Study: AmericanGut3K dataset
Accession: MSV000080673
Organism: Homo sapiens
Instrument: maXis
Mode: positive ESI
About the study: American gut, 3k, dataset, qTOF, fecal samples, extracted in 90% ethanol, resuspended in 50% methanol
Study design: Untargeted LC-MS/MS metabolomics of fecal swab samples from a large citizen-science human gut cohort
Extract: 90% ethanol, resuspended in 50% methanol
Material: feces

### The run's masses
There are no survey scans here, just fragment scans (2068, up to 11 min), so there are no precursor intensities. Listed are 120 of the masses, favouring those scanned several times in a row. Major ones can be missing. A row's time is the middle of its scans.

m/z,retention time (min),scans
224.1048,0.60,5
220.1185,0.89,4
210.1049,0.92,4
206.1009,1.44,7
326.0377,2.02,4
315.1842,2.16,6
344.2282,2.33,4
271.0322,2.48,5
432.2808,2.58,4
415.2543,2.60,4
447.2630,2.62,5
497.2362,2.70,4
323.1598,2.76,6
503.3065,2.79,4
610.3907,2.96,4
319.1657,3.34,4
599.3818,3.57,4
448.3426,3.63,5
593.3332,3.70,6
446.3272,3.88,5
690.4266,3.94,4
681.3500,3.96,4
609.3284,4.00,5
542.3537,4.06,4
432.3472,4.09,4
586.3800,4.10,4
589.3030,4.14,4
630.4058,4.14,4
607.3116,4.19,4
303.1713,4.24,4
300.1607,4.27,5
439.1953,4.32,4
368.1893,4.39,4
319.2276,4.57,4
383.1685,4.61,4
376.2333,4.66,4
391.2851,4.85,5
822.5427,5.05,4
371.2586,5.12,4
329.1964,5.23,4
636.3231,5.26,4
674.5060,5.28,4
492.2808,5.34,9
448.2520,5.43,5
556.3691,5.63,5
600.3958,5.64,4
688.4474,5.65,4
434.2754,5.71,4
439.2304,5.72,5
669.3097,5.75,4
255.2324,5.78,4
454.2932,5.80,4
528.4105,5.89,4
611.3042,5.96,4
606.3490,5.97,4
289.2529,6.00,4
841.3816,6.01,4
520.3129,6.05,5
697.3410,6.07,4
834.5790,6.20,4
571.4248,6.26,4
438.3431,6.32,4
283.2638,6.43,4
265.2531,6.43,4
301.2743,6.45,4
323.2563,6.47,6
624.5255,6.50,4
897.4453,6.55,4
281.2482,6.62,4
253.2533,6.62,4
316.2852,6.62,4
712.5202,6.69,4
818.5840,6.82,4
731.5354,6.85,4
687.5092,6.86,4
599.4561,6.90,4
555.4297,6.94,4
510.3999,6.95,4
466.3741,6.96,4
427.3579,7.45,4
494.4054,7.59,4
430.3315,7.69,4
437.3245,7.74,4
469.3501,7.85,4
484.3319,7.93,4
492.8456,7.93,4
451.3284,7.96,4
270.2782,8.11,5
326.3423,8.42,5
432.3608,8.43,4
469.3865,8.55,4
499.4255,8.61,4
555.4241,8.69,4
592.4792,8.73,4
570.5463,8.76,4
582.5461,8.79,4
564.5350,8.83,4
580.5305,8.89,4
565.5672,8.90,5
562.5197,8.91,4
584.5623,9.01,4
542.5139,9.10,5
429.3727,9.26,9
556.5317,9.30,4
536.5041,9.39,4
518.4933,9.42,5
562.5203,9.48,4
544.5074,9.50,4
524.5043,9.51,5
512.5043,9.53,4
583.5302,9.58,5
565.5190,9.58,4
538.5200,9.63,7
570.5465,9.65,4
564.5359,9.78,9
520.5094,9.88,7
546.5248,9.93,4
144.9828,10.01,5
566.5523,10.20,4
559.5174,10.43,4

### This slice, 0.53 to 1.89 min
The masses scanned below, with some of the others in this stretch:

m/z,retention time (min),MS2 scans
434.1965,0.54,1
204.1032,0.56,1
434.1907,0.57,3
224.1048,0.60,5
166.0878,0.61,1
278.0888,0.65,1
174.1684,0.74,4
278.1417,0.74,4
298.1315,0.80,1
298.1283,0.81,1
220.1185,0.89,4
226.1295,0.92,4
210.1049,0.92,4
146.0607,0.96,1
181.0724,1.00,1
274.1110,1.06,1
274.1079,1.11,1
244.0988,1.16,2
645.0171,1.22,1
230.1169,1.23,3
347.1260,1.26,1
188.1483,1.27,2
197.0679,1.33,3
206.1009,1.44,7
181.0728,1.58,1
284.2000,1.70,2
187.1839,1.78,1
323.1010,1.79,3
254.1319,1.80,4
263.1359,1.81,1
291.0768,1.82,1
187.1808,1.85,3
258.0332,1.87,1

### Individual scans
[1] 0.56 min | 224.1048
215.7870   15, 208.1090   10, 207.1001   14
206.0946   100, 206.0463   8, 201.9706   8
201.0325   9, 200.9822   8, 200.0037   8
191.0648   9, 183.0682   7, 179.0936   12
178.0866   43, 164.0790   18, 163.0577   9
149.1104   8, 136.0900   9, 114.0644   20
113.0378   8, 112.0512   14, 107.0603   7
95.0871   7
Losses from the precursor: H2O to 206.0946. Fragments with one fitting formula: 107.0603 C6H7N2+. No formula scored well. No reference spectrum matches.

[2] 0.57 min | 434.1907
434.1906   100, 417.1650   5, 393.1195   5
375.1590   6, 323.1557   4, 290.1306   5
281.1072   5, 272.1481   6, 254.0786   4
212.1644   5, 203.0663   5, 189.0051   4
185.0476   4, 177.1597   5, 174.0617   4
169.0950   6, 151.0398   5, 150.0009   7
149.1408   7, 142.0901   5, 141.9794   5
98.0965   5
Best ion formula, uncertain: C25H28N3O2S+. This scan alone may not settle the call.

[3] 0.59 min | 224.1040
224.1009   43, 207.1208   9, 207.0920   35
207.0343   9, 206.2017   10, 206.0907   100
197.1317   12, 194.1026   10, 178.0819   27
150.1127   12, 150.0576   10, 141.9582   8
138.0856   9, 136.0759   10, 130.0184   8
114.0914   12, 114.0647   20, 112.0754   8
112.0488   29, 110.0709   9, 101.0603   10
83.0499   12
The ion is C10H14N3O3+. This scan alone may not settle the call.

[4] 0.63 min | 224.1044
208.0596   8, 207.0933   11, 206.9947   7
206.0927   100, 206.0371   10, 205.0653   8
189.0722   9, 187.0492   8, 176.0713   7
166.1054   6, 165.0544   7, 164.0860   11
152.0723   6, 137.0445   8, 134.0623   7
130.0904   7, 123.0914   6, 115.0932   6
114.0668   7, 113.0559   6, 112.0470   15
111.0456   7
Fragments with one fitting formula: 123.0914 C7H11N2+. No formula scored well. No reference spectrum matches.

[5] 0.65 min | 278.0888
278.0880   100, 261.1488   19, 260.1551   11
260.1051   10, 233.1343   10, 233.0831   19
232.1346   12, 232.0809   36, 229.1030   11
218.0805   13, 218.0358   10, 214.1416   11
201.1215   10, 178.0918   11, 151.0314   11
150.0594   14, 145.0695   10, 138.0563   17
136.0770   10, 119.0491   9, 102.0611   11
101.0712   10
Fragments with one fitting formula: 101.0712 C4H9N2O+. No formula scored well. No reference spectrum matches.

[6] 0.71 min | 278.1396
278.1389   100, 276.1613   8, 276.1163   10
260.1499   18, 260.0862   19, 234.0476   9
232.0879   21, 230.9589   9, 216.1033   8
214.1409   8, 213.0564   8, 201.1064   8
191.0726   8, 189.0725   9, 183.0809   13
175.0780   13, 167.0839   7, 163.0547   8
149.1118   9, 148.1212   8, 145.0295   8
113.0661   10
Best ion formula, uncertain: C15H20NO4+. This scan alone may not settle the call.

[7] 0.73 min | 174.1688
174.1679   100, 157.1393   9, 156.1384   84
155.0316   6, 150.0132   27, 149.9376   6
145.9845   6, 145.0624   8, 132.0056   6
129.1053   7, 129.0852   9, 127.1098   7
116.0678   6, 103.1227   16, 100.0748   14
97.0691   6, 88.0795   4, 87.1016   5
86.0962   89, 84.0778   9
No formula scored well. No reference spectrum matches.

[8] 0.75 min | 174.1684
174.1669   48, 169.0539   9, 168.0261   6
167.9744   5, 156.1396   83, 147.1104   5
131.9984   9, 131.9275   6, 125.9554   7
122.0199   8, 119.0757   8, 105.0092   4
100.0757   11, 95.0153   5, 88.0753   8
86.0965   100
No formula scored well. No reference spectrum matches.

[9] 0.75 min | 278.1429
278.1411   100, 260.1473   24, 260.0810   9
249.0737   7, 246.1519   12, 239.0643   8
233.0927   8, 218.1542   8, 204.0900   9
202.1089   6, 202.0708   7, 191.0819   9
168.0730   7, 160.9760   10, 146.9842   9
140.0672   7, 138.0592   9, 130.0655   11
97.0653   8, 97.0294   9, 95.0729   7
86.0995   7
Fragments with one fitting formula: 130.0655 C9H8N+, 97.0653 C6H9O+. No formula scored well. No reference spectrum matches.

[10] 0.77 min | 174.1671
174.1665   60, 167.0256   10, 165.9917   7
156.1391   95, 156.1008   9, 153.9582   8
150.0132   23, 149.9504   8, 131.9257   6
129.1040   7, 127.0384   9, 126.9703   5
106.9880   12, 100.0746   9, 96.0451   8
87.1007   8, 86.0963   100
No formula scored well. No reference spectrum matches.

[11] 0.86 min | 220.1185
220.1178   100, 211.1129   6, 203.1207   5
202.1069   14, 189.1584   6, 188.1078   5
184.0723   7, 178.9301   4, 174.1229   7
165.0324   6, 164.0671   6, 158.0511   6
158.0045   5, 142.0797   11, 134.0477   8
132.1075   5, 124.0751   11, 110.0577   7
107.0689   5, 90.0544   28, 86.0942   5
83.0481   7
Tentatively pantothenic acid, CC(C)(CO)C(O)C(=O)NCCC(=O)O (C9H17NO5, [M+H]+).

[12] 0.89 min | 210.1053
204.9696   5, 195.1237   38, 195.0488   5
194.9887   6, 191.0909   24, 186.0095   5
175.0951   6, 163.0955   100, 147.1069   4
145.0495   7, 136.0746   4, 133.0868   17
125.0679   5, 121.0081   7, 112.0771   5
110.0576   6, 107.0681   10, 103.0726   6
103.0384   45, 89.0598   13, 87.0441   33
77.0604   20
No formula scored well. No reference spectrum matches.

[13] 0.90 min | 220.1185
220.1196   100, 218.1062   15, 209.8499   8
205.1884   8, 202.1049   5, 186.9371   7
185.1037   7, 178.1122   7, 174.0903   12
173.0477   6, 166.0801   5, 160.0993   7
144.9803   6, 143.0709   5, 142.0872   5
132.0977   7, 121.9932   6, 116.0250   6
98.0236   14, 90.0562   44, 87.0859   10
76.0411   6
The ion is C9H18NO5+.

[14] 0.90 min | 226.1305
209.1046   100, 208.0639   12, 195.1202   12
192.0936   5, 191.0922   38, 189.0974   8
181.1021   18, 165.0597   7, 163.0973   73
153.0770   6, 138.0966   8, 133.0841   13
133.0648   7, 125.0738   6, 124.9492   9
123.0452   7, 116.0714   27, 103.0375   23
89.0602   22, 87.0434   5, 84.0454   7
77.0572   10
Losses from the precursor: NH3 to 209.1046. Fragments with one fitting formula: 153.0770 C6H9N4O+, 89.0602 C4H9O2+. No formula scored well. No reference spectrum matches.

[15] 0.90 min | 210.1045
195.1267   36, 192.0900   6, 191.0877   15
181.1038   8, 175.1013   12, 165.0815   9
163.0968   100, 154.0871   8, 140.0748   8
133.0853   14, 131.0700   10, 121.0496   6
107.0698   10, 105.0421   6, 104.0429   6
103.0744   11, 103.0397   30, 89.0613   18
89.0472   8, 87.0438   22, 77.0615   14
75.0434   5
No formula scored well. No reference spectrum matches.

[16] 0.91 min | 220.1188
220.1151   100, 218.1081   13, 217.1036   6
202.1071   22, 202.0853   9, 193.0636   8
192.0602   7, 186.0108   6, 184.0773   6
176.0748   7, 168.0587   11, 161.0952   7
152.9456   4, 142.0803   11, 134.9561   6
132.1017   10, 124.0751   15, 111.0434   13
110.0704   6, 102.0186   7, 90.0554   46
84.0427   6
Fragments with one fitting formula: 102.0186 C3H4NO3+, 90.0554 C3H8NO2+. No formula scored well. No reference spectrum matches.

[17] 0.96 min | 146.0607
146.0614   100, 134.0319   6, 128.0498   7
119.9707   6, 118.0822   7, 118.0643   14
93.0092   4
The ion is C9H8NO+. This scan alone may not settle the call.

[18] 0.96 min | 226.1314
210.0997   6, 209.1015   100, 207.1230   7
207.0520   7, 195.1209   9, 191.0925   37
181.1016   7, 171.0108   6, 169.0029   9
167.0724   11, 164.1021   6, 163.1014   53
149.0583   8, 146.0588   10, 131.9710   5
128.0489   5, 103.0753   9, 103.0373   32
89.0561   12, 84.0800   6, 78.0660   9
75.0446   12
Fragments with one fitting formula: 103.0753 C5H11O2+, 75.0446 C3H7O2+. No formula scored well. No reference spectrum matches.

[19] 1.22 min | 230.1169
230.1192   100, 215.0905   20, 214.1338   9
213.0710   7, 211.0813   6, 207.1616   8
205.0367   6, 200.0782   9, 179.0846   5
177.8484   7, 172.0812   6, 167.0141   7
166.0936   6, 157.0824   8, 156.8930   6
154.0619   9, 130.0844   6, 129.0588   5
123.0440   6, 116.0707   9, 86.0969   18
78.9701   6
The ion is C14H16NO2+. This scan alone may not settle the call.

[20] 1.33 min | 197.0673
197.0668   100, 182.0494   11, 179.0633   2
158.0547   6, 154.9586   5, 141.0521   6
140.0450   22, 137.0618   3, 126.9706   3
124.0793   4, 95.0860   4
Tentatively 1,7-dimethyluric acid, Cn1c(=O)[nH]c2[nH]c(=O)n(C)c2c1=O (C7H8N4O3, [M+H]+).

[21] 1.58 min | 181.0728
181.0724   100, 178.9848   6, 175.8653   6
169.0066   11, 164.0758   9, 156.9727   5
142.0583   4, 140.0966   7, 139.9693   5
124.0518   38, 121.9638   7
Best ion formula, uncertain: C7H9N4O2+.

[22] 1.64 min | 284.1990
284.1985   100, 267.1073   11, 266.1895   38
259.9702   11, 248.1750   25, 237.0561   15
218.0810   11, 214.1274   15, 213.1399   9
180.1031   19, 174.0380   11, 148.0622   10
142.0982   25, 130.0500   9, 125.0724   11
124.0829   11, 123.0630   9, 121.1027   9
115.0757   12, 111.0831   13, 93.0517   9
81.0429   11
Losses from the precursor: H2O to 266.1895. Fragments with one fitting formula: 115.0757 C6H11O2+. No formula scored well. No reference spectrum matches.

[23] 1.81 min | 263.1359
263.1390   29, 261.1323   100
Best ion formula, uncertain: C12H20N2NaO3+. Another ion of the same compound would help confirm this.

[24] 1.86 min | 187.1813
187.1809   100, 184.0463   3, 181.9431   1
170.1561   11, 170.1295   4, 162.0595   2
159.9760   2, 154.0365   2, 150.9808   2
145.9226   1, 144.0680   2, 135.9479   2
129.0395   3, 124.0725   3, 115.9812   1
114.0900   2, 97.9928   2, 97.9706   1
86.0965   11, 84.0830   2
Best ion formula, uncertain: C10H23N2O+.

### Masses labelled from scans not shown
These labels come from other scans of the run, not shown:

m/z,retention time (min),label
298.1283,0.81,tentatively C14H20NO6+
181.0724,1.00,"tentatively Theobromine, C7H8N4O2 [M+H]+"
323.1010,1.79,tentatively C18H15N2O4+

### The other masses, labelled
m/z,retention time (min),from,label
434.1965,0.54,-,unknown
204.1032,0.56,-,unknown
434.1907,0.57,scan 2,tentatively C25H28N3O2S+
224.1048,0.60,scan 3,probably C10H14N3O3+
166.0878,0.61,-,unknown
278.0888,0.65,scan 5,unknown
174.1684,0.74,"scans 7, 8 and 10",unknown
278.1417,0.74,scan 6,tentatively C15H20NO4+
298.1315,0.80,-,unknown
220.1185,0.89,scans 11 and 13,"tentatively pantothenic acid, C9H17NO5 [M+H]+"
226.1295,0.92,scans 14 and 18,unknown
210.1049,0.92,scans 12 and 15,unknown
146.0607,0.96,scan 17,probably C9H8NO+
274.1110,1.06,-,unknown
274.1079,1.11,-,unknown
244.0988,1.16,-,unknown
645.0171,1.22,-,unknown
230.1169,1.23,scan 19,probably C14H16NO2+
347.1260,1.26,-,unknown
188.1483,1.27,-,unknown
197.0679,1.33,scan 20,"tentatively 1,7-dimethyluric acid, C7H8N4O3 [M+H]+"
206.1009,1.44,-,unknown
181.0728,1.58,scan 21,tentatively C7H9N4O2+
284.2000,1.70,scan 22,unknown
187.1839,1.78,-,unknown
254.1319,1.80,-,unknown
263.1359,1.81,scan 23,tentatively C12H20N2NaO3+
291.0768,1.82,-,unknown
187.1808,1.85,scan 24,tentatively C10H23N2O+
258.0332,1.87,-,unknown